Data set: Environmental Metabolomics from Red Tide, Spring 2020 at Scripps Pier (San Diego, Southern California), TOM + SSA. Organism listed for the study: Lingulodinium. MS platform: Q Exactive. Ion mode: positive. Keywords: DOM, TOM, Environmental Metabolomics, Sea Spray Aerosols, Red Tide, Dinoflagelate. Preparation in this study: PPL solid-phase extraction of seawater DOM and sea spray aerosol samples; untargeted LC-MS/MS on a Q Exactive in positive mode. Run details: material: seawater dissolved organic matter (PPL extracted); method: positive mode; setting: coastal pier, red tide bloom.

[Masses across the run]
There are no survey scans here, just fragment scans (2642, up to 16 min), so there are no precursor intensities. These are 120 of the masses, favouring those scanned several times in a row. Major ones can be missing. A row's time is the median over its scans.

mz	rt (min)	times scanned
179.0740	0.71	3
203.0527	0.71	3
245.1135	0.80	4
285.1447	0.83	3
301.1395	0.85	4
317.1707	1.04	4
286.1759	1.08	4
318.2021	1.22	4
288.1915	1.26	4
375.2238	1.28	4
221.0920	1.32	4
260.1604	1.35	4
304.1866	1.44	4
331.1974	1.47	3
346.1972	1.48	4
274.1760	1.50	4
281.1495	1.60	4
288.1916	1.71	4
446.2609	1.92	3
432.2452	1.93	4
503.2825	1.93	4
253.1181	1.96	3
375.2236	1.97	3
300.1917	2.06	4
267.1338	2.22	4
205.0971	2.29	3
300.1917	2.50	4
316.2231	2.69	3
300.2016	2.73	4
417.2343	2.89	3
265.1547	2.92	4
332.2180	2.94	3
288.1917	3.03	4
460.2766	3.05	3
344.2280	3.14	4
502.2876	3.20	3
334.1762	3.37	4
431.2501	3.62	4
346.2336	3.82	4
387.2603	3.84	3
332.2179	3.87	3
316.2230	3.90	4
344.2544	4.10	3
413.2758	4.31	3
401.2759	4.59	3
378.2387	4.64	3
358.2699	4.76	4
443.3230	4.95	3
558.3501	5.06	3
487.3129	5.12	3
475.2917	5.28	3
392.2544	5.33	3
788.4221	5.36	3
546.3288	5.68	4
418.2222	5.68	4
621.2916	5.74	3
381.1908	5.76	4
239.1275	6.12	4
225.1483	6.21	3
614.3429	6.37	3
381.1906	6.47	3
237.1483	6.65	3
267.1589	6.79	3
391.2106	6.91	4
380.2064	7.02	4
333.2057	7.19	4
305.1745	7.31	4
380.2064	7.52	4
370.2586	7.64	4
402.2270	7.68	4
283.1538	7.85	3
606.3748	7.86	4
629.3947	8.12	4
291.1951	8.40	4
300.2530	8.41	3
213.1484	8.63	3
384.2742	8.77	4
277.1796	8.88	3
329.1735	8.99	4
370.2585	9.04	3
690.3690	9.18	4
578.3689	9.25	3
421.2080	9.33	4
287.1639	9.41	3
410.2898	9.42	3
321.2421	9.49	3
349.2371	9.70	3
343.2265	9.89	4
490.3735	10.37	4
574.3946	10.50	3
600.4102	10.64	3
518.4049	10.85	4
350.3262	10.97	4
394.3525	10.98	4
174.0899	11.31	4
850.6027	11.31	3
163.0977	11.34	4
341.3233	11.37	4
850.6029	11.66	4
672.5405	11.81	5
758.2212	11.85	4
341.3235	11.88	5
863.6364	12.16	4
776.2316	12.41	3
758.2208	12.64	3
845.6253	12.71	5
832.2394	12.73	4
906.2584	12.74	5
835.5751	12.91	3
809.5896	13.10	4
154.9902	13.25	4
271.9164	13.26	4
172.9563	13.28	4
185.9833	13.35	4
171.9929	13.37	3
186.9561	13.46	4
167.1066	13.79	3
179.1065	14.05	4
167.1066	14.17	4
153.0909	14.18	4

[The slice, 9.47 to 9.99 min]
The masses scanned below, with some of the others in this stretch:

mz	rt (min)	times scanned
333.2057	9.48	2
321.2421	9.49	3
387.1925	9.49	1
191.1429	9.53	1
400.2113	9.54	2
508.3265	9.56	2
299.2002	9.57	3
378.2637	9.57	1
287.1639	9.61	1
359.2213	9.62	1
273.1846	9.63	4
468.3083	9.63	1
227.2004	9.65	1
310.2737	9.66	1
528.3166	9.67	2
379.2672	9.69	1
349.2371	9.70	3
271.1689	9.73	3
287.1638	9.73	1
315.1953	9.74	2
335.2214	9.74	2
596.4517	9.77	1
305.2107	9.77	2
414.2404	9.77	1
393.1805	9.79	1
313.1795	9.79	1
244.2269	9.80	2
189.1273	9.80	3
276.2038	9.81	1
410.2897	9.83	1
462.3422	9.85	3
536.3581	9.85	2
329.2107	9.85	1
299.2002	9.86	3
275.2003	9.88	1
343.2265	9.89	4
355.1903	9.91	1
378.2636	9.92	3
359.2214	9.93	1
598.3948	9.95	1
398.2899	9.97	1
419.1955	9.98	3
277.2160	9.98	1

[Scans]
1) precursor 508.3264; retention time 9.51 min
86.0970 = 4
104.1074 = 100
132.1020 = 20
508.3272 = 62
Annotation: Likely CCC=CCC=CCC=CCC=CCC=CCC(=O)OCC(O)COC(OCC[N+](C)(C)C)C(=O)[O-] or a close isomer (C28H45NO7, [M+H]+). Confidence 0.71.

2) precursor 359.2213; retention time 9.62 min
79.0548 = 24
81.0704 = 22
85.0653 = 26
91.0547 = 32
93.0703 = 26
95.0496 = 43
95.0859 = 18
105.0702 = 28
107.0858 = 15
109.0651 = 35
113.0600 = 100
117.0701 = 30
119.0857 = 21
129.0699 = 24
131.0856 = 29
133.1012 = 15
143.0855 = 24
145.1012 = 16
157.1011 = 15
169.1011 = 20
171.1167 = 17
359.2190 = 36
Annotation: The ion is C22H31O4+. Confidence 1.00.

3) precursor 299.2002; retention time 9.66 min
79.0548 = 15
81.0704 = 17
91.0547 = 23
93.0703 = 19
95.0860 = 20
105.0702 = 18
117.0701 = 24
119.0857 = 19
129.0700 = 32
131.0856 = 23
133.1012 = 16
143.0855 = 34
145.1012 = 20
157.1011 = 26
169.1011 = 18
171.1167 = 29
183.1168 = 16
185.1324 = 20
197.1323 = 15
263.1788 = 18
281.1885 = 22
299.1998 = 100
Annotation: The ion is C20H27O2+. Confidence 1.00.

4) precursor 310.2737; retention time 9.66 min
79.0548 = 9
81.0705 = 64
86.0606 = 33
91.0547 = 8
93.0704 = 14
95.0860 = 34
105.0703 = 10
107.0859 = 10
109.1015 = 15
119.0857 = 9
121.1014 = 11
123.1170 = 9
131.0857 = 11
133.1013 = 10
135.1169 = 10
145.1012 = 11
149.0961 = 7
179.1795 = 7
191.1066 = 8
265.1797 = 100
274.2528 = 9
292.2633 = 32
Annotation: The ion is C19H36NO2+. Confidence 0.98.

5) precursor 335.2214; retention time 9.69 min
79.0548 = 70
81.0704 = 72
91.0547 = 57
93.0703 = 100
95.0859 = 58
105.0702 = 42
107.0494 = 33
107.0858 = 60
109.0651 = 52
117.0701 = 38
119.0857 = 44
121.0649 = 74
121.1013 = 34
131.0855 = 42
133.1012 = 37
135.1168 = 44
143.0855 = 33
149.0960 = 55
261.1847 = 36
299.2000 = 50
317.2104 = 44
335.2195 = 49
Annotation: C20H31O4+; most likely C20H30O4 as [M+H]+. No structure assigned. Confidence 0.84.

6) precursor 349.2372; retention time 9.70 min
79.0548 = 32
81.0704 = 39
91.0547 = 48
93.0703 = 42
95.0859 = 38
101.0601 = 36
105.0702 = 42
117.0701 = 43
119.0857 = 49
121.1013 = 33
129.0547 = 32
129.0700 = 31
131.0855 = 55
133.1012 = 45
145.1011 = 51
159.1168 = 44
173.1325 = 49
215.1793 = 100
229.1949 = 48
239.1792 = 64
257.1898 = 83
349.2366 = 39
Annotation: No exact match. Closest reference: FA 20:4;O ([M+H-H2O]+ 303.2319), shifted by +46.0055 (+CH2O2). That gives C21H33O4+. The link is tentative.

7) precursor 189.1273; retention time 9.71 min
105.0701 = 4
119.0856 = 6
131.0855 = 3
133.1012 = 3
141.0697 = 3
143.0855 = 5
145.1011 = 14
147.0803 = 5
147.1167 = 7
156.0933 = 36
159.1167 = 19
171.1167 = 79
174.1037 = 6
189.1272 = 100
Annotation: The ion is C13H17O+. Confidence 1.00.

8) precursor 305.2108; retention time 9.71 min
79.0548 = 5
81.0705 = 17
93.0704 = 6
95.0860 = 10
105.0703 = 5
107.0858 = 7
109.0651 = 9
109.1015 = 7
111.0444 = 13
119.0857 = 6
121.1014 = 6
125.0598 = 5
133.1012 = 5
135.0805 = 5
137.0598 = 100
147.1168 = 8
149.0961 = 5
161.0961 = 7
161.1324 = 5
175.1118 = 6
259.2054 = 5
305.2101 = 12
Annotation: The ion is C19H29O3+. Confidence 0.98.

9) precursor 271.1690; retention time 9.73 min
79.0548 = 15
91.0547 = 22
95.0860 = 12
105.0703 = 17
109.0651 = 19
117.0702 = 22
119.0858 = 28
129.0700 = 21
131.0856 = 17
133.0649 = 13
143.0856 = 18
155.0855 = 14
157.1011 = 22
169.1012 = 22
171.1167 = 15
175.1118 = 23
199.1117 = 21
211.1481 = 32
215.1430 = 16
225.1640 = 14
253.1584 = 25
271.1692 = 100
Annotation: The ion is C18H23O2+. Confidence 1.00.

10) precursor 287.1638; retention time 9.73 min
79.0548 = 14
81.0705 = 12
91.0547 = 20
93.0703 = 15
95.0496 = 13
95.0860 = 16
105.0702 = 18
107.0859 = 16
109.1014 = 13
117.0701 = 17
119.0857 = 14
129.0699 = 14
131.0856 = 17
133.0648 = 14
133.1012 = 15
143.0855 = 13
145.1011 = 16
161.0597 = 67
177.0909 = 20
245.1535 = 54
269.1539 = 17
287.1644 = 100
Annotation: The ion is C18H23O3+. Confidence 1.00.

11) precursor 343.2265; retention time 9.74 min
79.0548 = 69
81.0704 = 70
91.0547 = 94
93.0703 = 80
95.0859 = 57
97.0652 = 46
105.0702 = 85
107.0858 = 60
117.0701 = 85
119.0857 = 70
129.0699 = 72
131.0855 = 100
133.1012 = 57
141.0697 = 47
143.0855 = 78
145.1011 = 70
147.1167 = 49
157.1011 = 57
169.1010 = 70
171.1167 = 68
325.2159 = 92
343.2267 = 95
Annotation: The ion is C22H31O3+. Confidence 1.00.

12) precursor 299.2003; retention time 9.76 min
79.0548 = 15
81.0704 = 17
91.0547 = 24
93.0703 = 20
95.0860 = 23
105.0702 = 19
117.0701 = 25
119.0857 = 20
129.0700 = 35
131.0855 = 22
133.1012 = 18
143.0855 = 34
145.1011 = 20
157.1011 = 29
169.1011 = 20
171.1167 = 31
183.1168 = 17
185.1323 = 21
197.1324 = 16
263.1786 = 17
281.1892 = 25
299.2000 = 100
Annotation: The ion is C20H27O2+. Confidence 1.00.

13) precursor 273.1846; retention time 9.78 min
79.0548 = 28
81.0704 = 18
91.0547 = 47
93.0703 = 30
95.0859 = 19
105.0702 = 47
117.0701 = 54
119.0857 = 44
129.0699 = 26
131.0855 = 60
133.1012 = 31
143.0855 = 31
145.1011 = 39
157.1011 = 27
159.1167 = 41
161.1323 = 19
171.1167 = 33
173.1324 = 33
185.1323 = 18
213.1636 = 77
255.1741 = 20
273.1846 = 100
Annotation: The ion is C18H25O2+. Confidence 1.00.

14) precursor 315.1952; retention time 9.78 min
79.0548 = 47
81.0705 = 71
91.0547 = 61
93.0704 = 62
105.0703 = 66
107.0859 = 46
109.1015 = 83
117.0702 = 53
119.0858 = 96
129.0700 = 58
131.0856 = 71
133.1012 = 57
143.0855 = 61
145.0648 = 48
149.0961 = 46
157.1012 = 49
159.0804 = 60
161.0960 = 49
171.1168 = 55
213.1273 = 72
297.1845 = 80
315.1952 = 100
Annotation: The ion is C20H27O3+. Confidence 1.00.

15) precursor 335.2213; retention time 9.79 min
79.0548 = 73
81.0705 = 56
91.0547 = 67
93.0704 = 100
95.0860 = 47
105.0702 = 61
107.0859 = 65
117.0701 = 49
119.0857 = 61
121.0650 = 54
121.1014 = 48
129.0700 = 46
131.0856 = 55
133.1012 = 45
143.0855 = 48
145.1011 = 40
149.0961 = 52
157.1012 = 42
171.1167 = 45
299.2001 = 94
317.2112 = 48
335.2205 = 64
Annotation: C20H31O4+; most likely C20H30O4 as [M+H]+. No structure assigned. Confidence 0.77.

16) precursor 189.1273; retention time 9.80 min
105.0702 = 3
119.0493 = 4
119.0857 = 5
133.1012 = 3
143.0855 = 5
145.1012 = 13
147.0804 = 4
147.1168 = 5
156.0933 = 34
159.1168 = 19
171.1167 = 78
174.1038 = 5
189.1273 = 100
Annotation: The ion is C13H17O+. Confidence 1.00.

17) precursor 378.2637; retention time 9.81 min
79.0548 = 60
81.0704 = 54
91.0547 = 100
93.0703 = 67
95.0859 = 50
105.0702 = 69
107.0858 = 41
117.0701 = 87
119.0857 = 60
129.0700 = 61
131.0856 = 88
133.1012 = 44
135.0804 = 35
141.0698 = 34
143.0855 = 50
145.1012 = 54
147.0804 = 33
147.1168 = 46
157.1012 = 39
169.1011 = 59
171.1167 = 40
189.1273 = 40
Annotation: The ion is C22H36NO4+. Confidence 1.00.

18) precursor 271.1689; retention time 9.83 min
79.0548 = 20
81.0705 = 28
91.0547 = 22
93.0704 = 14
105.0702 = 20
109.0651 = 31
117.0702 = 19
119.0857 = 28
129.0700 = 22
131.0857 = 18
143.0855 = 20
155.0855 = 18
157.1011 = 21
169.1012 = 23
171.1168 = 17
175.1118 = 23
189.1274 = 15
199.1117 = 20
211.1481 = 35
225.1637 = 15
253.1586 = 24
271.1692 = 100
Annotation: The ion is C18H23O2+. Confidence 1.00.

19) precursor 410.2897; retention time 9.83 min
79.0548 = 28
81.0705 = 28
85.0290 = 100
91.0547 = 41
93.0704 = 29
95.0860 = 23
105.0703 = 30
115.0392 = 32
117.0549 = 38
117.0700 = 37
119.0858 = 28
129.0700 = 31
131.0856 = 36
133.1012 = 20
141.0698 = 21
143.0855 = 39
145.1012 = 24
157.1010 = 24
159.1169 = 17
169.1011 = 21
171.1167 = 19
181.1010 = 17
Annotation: Tentatively the lipid MG 20:5;O (C23H36O5, [M+NH4]+). Confidence 0.50.

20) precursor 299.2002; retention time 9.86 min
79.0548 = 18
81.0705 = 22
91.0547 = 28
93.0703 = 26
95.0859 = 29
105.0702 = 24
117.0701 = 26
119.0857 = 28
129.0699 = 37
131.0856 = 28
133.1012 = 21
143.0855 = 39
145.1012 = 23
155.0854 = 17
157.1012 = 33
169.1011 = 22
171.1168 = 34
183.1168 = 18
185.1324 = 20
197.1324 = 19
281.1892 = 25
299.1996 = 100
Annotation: The ion is C20H27O2+. Confidence 1.00.

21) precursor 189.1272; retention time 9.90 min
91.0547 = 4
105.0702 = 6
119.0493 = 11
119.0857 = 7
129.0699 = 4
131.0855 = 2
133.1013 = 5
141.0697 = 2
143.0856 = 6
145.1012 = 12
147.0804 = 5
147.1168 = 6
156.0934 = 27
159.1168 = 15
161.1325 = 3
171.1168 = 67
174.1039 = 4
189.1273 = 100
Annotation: The ion is C13H17O+. Confidence 1.00.

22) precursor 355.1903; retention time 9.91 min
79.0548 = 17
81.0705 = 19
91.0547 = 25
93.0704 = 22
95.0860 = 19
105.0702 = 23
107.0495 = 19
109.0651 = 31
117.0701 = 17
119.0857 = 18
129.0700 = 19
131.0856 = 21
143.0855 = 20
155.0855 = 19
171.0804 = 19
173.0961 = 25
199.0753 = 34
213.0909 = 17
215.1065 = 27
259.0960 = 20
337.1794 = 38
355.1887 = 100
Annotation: The ion is C22H27O4+. Confidence 1.00.

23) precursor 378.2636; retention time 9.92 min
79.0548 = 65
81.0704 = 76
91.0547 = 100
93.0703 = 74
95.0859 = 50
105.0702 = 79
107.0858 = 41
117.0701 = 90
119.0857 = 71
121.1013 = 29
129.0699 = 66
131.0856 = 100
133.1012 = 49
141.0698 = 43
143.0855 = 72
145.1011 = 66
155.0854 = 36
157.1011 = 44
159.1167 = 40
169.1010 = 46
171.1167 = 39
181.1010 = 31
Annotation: The ion is C22H36NO4+. Confidence 1.00.

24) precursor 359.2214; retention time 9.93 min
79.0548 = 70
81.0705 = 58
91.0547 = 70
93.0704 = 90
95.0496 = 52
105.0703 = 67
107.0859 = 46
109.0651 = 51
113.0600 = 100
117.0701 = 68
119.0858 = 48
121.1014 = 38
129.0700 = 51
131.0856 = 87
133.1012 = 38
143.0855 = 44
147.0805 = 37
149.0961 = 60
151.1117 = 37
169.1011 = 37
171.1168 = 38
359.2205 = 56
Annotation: C22H31O4+; most likely C22H30O4 as [M+H]+. No structure assigned. Confidence 0.94.
Structure candidates for C22H30O4 [M+H]+, most likely first: Canrenoic acid, CC12CCC(=O)C=C1C=CC1C2CCC2(C)C1CCC2(O)CCC(=O)O 0.23; 13-epi-13-J4-NeuroP, CCC1C(=O)C=CC1C=CC(O)CC=CCC=CCC=CCCC(=O)O 0.04; not listed 0.73

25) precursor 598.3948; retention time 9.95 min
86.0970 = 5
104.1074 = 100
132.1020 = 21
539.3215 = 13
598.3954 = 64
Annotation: Tentative formulas, best first: C32H56NO9+ 0.81. Neutral losses: C3H9N to 539.3215. Fragments with one fitting formula: 132.1020 C6H14NO2+, 104.1074 C5H14NO+. Often a marker: 104.1074 (choline); isomers are possible.

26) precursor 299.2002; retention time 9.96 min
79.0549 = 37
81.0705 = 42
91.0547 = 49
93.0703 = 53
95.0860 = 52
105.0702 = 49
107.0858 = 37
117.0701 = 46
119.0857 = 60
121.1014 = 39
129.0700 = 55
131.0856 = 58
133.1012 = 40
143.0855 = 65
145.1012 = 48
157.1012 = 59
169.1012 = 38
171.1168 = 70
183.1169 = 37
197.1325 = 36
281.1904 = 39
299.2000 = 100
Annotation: The ion is C20H27O2+. Confidence 1.00.

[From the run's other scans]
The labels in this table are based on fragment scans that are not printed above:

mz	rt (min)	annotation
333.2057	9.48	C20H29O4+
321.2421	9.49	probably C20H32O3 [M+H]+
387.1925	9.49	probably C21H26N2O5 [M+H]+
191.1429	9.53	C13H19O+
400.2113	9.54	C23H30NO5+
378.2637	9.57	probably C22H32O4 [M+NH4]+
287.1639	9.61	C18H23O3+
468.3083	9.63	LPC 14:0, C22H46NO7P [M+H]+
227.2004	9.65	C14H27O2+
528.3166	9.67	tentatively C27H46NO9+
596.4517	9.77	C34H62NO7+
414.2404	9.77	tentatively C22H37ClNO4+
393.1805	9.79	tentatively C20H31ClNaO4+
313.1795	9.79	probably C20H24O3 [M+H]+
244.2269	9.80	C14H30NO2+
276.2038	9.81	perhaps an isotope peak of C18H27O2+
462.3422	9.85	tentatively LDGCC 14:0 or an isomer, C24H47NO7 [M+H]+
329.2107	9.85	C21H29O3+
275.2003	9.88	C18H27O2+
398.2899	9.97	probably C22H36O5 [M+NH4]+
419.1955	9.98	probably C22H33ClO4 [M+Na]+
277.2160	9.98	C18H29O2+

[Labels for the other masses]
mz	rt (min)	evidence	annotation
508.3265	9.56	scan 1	likely CCC=CCC=CCC=CCC=CCC=CCC(=O)OCC(O)COC(OCC[N+](C)(C)C)C(=O)[O-] or an isomer, C28H45NO7 [M+H]+
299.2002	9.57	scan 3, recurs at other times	C20H27O2+ (perhaps background, or a peak's tail)
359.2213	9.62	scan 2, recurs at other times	C22H31O4+ (perhaps background, or a peak's tail)
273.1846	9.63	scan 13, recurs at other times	C18H25O2+ (perhaps background, or a peak's tail)
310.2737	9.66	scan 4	C19H36NO2+
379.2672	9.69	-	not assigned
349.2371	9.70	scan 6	C21H33O4+
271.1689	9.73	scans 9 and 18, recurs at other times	C18H23O2+ (perhaps background, or a peak's tail)
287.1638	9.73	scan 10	C18H23O3+
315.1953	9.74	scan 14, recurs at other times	C20H27O3+ (perhaps background, or a peak's tail)
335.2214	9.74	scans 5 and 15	probably C20H30O4 [M+H]+
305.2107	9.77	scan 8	C19H29O3+
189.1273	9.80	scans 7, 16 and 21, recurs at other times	C13H17O+ (perhaps background, or a peak's tail)
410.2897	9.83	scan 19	tentatively MG 20:5;O, C23H36O5 [M+NH4]+
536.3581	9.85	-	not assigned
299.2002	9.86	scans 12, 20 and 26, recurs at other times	C20H27O2+ (perhaps background, or a peak's tail)
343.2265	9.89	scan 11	C22H31O3+
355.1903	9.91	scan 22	C22H27O4+
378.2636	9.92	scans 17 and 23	C22H36NO4+
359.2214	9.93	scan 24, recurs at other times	probably C22H30O4 [M+H]+ (perhaps background, or a peak's tail)
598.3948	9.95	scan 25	not assigned